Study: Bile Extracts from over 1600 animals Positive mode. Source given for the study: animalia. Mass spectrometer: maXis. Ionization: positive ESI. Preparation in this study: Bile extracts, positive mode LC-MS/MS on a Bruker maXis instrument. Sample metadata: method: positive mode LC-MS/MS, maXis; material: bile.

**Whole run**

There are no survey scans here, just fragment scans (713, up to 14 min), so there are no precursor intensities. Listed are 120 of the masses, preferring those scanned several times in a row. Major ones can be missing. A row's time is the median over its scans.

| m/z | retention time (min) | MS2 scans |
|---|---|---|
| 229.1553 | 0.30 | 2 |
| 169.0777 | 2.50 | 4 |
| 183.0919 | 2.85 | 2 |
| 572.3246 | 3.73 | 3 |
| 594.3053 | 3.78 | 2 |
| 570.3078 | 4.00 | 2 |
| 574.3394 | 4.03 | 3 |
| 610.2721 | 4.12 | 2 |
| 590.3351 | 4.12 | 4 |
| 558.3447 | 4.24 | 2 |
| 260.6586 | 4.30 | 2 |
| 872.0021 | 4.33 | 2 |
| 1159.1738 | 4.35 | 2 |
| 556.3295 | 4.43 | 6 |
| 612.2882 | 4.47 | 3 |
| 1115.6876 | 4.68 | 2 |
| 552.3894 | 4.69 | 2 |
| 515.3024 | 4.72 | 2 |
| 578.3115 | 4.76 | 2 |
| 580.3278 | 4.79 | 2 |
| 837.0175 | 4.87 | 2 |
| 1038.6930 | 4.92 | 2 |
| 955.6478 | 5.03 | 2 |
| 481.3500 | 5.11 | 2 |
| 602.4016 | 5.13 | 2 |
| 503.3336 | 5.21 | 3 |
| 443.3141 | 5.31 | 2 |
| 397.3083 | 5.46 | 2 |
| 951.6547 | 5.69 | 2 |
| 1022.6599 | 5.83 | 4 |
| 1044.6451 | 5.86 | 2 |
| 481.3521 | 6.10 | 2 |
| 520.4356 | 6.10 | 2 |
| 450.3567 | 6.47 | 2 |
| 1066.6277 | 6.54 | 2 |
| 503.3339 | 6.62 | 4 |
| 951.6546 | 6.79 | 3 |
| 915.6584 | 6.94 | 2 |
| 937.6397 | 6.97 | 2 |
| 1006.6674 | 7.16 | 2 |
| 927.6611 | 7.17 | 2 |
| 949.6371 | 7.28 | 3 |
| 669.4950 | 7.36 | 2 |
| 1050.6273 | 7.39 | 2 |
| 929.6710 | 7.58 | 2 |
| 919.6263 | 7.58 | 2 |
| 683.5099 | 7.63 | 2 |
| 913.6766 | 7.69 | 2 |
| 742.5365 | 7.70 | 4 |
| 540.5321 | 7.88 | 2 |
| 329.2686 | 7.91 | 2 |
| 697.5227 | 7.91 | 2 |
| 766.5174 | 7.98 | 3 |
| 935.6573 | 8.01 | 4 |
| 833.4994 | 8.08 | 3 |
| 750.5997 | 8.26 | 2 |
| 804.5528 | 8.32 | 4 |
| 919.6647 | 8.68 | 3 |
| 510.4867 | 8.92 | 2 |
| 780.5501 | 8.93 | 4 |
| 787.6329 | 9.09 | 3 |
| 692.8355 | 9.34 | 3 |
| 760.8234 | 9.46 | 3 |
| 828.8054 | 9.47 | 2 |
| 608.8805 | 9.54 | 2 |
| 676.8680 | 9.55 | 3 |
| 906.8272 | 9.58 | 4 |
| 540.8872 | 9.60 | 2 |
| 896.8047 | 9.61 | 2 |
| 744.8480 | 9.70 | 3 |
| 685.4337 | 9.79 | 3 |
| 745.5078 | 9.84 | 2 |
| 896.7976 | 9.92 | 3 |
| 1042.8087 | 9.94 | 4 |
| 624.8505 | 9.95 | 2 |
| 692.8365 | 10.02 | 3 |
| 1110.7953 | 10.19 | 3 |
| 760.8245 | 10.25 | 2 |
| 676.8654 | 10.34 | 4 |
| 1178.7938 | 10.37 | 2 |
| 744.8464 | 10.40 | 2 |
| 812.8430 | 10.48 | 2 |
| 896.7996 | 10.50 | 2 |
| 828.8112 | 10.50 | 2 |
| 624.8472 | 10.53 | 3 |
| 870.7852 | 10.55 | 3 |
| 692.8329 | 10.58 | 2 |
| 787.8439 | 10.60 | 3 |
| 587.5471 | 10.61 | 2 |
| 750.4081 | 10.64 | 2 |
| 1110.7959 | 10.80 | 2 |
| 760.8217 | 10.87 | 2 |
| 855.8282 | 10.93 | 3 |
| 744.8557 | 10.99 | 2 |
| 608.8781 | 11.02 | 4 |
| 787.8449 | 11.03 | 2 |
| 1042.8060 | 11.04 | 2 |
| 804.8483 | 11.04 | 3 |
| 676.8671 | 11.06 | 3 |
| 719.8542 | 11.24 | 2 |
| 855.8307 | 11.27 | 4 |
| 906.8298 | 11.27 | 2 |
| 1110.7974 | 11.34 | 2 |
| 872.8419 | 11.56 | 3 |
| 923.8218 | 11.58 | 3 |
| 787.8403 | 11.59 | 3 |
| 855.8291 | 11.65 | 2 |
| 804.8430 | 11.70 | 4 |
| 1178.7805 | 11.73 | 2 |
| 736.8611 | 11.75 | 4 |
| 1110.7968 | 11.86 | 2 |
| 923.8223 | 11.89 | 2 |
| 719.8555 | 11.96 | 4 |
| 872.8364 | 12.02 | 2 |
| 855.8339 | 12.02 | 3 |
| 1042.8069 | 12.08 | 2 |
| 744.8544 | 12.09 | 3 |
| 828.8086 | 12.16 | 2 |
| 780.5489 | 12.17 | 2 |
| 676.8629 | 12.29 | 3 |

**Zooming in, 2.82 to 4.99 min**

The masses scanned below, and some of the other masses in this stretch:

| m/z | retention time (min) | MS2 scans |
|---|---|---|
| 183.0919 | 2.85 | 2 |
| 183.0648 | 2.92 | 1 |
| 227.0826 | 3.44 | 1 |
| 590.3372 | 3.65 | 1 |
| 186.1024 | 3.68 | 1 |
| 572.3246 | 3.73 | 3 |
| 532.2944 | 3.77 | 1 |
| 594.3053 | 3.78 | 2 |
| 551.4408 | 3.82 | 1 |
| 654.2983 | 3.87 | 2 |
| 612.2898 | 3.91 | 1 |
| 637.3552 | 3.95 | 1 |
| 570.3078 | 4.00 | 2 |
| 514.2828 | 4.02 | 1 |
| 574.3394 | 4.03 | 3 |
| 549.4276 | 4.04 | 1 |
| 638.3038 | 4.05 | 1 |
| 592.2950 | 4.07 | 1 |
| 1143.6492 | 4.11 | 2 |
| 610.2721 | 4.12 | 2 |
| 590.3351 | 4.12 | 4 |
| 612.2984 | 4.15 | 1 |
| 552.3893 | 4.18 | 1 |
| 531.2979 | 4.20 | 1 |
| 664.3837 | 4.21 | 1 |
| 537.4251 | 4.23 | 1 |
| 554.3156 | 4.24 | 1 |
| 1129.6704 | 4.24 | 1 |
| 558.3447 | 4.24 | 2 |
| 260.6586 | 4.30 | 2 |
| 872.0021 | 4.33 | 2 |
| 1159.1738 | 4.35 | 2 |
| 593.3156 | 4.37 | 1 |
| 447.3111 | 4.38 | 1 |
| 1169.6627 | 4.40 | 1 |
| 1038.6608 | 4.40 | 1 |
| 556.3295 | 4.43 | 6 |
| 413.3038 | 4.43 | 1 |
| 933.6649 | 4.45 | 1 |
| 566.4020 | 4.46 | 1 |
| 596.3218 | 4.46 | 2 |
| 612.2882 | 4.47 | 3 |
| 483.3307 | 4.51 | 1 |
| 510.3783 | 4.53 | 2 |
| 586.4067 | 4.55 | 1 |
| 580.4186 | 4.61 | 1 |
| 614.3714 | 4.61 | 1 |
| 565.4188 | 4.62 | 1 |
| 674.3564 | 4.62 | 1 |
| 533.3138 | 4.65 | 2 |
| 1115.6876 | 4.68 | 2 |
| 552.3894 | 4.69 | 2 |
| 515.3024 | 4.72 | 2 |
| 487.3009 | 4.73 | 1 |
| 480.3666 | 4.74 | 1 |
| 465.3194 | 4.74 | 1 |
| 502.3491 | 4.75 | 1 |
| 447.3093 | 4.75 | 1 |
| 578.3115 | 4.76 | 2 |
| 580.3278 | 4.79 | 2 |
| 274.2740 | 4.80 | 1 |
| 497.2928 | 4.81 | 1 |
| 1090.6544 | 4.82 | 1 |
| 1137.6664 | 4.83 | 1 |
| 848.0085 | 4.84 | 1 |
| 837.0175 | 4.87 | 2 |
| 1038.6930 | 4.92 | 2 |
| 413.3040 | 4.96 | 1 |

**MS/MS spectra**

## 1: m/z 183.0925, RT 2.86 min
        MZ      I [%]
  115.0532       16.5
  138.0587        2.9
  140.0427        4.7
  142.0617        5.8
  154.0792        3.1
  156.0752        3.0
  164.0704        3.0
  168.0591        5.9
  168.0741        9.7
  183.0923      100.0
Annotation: The ion is C12H11N2+. A better scan would help confirm this.

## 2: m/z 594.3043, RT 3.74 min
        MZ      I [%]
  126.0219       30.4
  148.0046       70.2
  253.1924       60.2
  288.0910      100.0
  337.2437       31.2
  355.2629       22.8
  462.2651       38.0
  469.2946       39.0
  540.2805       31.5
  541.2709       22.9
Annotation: Likely formula C29H49NO8S ([M+Na]+, ion C29H49NNaO8S+). A better scan would help confirm this.

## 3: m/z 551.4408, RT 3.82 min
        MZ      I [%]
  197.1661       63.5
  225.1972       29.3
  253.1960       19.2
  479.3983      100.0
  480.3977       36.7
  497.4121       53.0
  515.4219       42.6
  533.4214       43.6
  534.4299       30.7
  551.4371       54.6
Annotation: Assigned product ions: 479.3983 C32H51N2O+, 197.1661 C11H21N2O+. Tentative composition C32H59N2O5+.

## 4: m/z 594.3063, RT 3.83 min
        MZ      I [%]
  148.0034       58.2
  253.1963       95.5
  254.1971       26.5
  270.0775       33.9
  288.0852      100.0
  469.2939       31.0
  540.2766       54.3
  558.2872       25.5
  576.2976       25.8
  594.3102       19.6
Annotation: Likely formula C29H49NO8S ([M+Na]+, ion C29H49NNaO8S+).
Ranked candidates for C29H49NO8S [M+Na]+:
8% CC(CCC(=O)C(C)C1C(O)CC2C3C(O)CC4CC(O)CCC4(C)C3CCC21C)C(=O)NCCS(=O)(=O)O (in silico)
7% CC(CCC(=O)C(C)C1CCC2C3C(O)CC4CC(O)CCC4(C)C3CC(O)C12C)C(=O)NCCS(=O)(=O)O (in silico)
85% something else

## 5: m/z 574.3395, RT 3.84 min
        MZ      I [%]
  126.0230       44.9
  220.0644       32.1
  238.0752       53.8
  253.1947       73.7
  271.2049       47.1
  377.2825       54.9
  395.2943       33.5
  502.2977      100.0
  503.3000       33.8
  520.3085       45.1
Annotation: Assigned ions: 502.2977 C29H44NO4S+, 377.2825 C27H37O+, 253.1947 C19H25+, 238.0752 C8H16NO5S+. Likely CC(CCC(O)C(C)C(=O)NCCS(=O)(=O)O)C1CCC2C3C(O)CC4CC(O)CCC4(C)C3CC(O)C12C or a close isomer (C29H51NO8S, [M+H]+). Likely class: Steroids and steroid derivatives.

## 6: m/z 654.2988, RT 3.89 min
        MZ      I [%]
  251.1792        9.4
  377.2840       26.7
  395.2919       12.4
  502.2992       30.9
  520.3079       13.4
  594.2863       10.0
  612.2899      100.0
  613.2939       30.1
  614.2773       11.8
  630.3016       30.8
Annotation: Fragments: 612.2899 C27H50NO10S2+, 395.2919 C27H39O2+, 251.1792 C19H23+. Likely formula C29H51NO11S2 ([M+H]+, ion C29H52NO11S2+). Likely class: Steroids and steroid derivatives.

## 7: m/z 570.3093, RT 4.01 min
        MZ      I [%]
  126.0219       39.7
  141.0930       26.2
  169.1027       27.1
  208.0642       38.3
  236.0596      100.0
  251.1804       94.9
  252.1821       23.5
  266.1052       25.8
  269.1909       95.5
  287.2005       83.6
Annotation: Tentative composition C29H48NO8S+. A better scan would help confirm this.

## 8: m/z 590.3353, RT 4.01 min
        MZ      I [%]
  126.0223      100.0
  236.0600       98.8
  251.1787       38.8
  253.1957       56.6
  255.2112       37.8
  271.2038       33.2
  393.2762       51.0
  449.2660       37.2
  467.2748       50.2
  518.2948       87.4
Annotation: Assigned product ions: 518.2948 C29H44NO5S+, 393.2762 C27H37O2+, 236.0600 C8H14NO5S+, 126.0223 C2H8NO3S+. Tentative composition C29H52NO9S+. Likely class: Steroids and steroid derivatives.

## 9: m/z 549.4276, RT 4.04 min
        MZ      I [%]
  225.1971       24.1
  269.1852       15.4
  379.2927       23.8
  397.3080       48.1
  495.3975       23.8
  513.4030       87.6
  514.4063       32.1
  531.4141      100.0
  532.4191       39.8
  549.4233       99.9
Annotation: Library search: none. Ranked ion formulas (unconfirmed): C32H57N2O5+, score 0.55. The first would be C32H56N2O5 as [M+H]+. Under C32H57N2O5+: peaks explained: 531.4141 C32H55N2O4+, 513.4030 C32H53N2O3+. Neutral losses: H2O to 531.4141, 3 H2O to 495.3975.

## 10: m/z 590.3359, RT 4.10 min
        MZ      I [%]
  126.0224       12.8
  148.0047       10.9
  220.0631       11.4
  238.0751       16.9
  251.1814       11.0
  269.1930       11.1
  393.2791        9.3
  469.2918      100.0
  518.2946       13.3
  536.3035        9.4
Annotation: The ion is C29H52NO9S+. A better scan would help confirm this. Much of the strong signal is not assigned to this ion.

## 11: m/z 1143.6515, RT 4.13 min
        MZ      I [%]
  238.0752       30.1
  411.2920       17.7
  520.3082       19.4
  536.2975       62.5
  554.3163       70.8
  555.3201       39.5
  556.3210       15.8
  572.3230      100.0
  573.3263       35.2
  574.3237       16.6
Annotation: Tentative composition C58H99N2O16S2+. This ion alone may not settle the call. Much of the strong signal is not assigned to this ion.

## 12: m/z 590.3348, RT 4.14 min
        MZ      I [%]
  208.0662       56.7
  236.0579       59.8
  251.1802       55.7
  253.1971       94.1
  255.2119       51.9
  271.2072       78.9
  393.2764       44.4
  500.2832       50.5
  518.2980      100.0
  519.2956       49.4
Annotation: Assigned product ions: 519.2956 C26H47O8S+, 393.2764 C27H37O2+, 236.0579 C8H14NO5S+. Likely formula C29H51NO9S ([M+H]+, ion C29H52NO9S+). Likely class: Steroids and steroid derivatives.

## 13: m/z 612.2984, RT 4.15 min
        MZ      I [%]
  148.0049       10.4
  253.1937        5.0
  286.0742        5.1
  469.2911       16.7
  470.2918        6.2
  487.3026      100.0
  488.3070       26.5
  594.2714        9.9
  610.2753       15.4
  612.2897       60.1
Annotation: Tentatively CC(CCC(O)C(C)C(=O)NCCS(=O)(=O)O)C1CCC2C3C(O)CC4CC(O)CCC4(C)C3CC(O)C12C or a related isomer (C29H51NO8S, [M+K]+). This ion alone may not settle the call.

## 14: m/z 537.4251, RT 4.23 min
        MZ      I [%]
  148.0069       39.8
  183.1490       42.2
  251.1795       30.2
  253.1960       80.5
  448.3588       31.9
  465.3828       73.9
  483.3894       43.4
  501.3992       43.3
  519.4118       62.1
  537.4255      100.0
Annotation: Assigned ions: 465.3828 C31H49N2O+, 253.1960 C19H25+. Tentative composition C31H57N2O5+.
Ranked candidates for C31H56N2O5 [M+H]+:
15% CCCCCCCC(O)CCCCCCC(C(=O)O)C(O)CC(CNC)C1(O)CCCC1Cc1ccc[nH]1
5% CCCCCCCC(O)CCCCCCC(C(=O)O)C(O)CC(CNC)C1(O)CCC(Cc2cc[nH]c2)C1
3% CC(CCCC(C)C1CCC2C3C(O)CC4CC(O)C(O)CC4(C)C3CC(O)C12C)C(=O)NCCCCN (in silico)
77% something else

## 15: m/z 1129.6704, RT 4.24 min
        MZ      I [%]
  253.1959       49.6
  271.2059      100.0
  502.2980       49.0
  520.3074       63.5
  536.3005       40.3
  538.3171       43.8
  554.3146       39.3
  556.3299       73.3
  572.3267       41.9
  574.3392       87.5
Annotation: Tentative composition C58H101N2O15S2+. This ion alone may not settle the call. Much of the strong signal is not assigned to this ion.

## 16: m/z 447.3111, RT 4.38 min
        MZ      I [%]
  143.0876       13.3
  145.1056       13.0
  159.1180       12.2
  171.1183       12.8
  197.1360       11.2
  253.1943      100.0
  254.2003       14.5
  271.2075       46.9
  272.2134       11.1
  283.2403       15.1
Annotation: The ion is C27H43O5+. Likely class: Steroids and steroid derivatives.

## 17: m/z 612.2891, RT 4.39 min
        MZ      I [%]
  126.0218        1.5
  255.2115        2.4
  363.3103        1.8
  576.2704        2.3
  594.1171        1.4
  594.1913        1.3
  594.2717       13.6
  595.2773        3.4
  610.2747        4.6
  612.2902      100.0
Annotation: Tentative composition C29H51KNO8S+. This ion alone may not settle the call.

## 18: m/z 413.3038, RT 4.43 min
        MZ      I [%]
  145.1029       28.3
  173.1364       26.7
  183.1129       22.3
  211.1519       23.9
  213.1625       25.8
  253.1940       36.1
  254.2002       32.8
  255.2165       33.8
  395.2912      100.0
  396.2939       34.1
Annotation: Peaks explained: 395.2912 C27H39O2+, 253.1940 C19H25+, 213.1625 C16H21+. The ion is C27H41O3+. Likely class: Steroids and steroid derivatives. May be an in-source fragment.

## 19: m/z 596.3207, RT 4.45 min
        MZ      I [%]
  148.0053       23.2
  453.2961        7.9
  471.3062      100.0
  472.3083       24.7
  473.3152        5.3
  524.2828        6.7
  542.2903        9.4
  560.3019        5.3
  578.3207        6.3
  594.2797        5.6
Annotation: Likely formula C29H51NO8S ([M+Na]+, ion C29H51NNaO8S+). Likely class: Steroids and steroid derivatives.
Ranked candidates for C29H51NO8S [M+Na]+:
7% CC(CCC(O)C(C)C1C(O)CC2C3C(O)CC4CC(O)CCC4(C)C3CCC21C)C(=O)NCCS(=O)(=O)O (in silico)
4% CC(CCC(O)C(C)C1CCC2C3C(O)CC4CC(O)CCC4(C)C3CC(O)C12C)C(=O)NCCS(=O)(=O)O (in silico)
4% CC(CCCC(C)C1CC(O)C2C3CC(O)C4(O)CC(O)CCC4(C)C3CCC12C)C(=O)NCCS(=O)(=O)O
85% something else

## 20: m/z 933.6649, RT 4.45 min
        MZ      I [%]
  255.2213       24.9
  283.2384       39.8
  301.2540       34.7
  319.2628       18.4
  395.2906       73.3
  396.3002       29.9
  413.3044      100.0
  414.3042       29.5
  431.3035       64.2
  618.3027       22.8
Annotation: Likely formula C27H46O6 ([2M+H]+, ion C54H93O12+). Likely class: Steroids and steroid derivatives. This ion alone may not settle the call.

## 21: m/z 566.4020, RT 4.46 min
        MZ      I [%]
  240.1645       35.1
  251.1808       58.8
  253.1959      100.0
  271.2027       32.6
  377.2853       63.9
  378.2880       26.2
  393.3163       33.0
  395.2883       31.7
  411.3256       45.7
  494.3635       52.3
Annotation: Likely formula C32H55NO7 ([M+H]+, ion C32H56NO7+). Likely class: Steroids and steroid derivatives. A better scan would help confirm this.

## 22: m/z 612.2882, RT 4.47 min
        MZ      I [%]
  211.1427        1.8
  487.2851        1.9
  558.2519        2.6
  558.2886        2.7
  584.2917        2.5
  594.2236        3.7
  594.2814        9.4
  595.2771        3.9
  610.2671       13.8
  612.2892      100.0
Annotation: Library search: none. Formula: undetermined. Neutral losses: H2O to 594.2814, CO to 584.2917.

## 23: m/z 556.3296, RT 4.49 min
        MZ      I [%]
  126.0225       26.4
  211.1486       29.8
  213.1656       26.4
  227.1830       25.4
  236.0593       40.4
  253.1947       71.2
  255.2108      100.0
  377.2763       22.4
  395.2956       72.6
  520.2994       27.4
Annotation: Assigned ions: 255.2108 C19H27+, 253.1947 C19H25+, 236.0593 C8H14NO5S+, 213.1656 C13H25S+, 211.1486 C16H19+, 126.0225 C2H8NO3S+. Tentative composition C29H50NO7S+. Likely class: Steroids and steroid derivatives.
Ranked candidates for C29H51NO8S [M+H-H2O]+:
10% CC(CCC(O)C(C)C1C(O)CC2C3C(O)CC4CC(O)CCC4(C)C3CCC21C)C(=O)NCCS(=O)(=O)O (in silico)
5% CC(CCC(O)C(C)C(=O)NCCS(=O)(=O)O)C1CCC2C3C(O)CC4CC(O)CCC4(C)C3CC(O)C12C
85% something else

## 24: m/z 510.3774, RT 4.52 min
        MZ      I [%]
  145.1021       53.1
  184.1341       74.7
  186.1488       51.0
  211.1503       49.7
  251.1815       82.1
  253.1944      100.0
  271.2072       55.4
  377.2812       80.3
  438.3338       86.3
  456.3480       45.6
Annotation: Likely formula C29H51NO6 ([M+H]+, ion C29H52NO6+). Likely class: Steroids and steroid derivatives.

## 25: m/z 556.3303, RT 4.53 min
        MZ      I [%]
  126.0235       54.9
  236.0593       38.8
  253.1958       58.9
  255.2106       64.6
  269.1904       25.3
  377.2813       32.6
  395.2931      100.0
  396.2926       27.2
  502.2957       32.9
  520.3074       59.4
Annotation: Fragments: 520.3074 C29H46NO5S+, 395.2931 C27H39O2+, 255.2106 C19H27+. Likely formula C29H49NO7S ([M+H]+, ion C29H50NO7S+). Likely class: Steroids and steroid derivatives.

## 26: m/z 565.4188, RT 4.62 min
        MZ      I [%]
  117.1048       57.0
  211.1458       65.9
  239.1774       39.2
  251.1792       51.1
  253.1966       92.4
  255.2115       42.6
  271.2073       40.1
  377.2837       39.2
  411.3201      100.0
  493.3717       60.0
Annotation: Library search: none. Ranked ion formulas (unconfirmed): C32H57N2O6+, score 0.27.

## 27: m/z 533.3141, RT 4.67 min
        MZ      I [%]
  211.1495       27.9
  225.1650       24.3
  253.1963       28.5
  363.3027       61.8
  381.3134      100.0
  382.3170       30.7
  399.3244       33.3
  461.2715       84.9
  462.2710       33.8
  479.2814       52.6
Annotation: Fragments: 479.2814 C27H43O5S+, 461.2715 C27H41O4S+. The ion is C27H49O8S+. Likely class: Steroids and steroid derivatives.

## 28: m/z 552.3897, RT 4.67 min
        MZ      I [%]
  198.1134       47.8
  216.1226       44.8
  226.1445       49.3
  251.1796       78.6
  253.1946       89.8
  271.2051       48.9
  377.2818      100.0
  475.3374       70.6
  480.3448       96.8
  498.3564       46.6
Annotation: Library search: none. Formula: undetermined. Neutral losses: 3 H2O to 498.3564.

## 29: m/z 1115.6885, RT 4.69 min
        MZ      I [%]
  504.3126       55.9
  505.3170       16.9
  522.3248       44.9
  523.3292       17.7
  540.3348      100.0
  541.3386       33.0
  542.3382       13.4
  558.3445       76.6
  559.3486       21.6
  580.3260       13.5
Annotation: Tentative composition C58H103N2O14S2+. Much of the strong signal is not assigned to this ion.

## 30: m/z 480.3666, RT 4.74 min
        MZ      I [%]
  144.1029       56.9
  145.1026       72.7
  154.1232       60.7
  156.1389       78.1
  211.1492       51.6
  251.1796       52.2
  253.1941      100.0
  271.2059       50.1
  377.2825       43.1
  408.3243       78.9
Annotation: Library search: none. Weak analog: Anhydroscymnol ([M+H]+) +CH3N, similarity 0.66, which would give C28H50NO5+. Formula: undetermined. Low-mass fragments fit 144.1029 C7H14NO2+.

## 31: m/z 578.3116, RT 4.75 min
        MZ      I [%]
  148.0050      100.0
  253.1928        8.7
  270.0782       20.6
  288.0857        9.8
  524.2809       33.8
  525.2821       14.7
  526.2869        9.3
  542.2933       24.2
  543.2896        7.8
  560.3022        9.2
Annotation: The ion is C29H49NNaO7S+. A better scan would help confirm this.

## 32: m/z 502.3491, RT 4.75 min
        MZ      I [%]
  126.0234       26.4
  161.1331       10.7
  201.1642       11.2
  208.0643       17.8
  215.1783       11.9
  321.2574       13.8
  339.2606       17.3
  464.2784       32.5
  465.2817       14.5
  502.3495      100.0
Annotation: Tentative composition C30H48NO5+. This ion alone may not settle the call.

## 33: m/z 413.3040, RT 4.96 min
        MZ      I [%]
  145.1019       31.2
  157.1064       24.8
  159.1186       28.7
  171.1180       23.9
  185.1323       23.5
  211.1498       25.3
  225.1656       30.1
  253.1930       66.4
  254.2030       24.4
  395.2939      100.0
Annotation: Assigned ions: 395.2939 C27H39O2+, 253.1930 C19H25+, 225.1656 C17H21+, 145.1019 C11H13+. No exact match. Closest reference: trihydroxycholestanoic acid, CC(CCCC(C)C1CCC2C3C(O)CC4CC(O)CCC4(C)C3CC(O)C12C)C(=O)O ([M+H-2H2O]+ 415.3207), shifted by -2.0157 (-H2). That gives C27H41O3+. The formula is firmer than the structure.

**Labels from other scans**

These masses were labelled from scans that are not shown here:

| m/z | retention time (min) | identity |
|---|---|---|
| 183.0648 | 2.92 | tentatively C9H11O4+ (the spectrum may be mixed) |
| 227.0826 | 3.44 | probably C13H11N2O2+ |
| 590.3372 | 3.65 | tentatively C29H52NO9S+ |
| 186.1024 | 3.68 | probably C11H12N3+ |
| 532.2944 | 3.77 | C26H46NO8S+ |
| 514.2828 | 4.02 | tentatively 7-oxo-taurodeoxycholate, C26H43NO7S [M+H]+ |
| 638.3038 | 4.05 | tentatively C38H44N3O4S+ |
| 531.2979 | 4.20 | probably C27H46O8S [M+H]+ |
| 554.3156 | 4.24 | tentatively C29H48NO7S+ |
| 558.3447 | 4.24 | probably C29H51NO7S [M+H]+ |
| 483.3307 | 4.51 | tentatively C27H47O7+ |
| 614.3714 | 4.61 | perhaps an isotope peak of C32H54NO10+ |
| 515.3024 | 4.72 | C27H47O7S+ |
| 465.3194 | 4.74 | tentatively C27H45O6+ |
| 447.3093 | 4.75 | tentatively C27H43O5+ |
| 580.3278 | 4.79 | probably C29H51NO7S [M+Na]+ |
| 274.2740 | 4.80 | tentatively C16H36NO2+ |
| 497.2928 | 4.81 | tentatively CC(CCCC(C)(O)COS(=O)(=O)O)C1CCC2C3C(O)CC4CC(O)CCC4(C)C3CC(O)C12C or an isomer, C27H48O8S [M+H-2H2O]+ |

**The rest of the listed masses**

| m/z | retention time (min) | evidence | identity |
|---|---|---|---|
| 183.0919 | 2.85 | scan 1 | probably C12H11N2+ |
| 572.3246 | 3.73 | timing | probably [M+H]+ of the molecule that gives 594.3053 (C29H49NO8S) |
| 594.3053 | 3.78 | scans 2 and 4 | probably C29H49NO8S [M+Na]+ |
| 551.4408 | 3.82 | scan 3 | tentatively C32H59N2O5+ |
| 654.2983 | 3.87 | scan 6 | probably C29H51NO11S2 [M+H]+ |
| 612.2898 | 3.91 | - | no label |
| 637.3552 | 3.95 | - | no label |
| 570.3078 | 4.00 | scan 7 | tentatively C29H48NO8S+ |
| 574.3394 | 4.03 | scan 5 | likely CC(CCC(O)C(C)C(=O)NCCS(=O)(=O)O)C1CCC2C3C(O)CC4CC(O)CCC4(C)C3CC(O)C12C or an isomer, C29H51NO8S [M+H]+ |
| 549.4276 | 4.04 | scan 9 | no label |
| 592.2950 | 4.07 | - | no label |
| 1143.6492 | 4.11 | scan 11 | tentatively C58H99N2O16S2+ (the spectrum may be mixed) |
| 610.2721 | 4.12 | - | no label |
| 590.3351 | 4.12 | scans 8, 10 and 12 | probably C29H51NO9S [M+H]+ |
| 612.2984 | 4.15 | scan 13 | tentatively CC(CCC(O)C(C)C(=O)NCCS(=O)(=O)O)C1CCC2C3C(O)CC4CC(O)CCC4(C)C3CC(O)C12C or an isomer, C29H51NO8S [M+K]+ |
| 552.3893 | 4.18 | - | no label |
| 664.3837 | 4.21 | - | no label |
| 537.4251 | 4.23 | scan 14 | tentatively C31H57N2O5+ |
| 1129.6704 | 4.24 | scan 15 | tentatively C58H101N2O15S2+ (the spectrum may be mixed) |
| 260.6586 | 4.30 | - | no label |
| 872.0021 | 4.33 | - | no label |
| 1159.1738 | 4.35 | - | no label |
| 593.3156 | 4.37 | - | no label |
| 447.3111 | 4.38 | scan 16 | C27H43O5+ |
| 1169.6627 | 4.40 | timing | probably [2M+Na]+ of the molecule that gives 596.3218 (C29H51NO8S) |
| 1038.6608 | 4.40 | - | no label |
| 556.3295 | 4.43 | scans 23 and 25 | probably C29H49NO7S [M+H]+ |
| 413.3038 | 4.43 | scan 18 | C27H41O3+ |
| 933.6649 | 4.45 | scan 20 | probably C27H46O6 [2M+H]+ |
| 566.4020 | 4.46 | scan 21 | probably C32H55NO7 [M+H]+ |
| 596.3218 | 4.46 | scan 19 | probably C29H51NO8S [M+Na]+ |
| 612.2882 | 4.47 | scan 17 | tentatively C29H51KNO8S+ |
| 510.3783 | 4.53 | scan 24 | probably C29H51NO6 [M+H]+ |
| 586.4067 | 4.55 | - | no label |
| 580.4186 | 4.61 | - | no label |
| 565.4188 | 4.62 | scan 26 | no label |
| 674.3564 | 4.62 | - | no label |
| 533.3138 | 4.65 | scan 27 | C27H49O8S+ |
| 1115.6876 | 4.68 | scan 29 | tentatively C58H103N2O14S2+ (the spectrum may be mixed) |
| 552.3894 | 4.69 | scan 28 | no label |
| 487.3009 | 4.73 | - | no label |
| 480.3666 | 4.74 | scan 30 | no label |
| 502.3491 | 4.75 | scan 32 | tentatively C30H48NO5+ |
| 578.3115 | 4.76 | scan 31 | probably C29H49NNaO7S+ |
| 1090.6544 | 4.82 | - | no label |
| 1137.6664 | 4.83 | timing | probably [2M+Na]+ of the molecule that gives 580.3278 (C29H51NO7S) |
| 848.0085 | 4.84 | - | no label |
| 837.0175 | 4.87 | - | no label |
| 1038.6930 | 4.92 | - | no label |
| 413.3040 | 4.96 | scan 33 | C27H41O3+ |

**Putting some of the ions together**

- At 3.78 min, 2 masses probably come from one molecule, C29H49NO8S: 594.3053 [M+Na]+ and 572.3246 [M+H]+.
- At 4.46 min, 2 masses probably come from one molecule, C29H51NO8S: 596.3218 [M+Na]+ and 1169.6627 [2M+Na]+.
- At 4.79 min, 2 masses probably come from one molecule, C29H51NO7S: 580.3278 [M+Na]+ and 1137.6664 [2M+Na]+.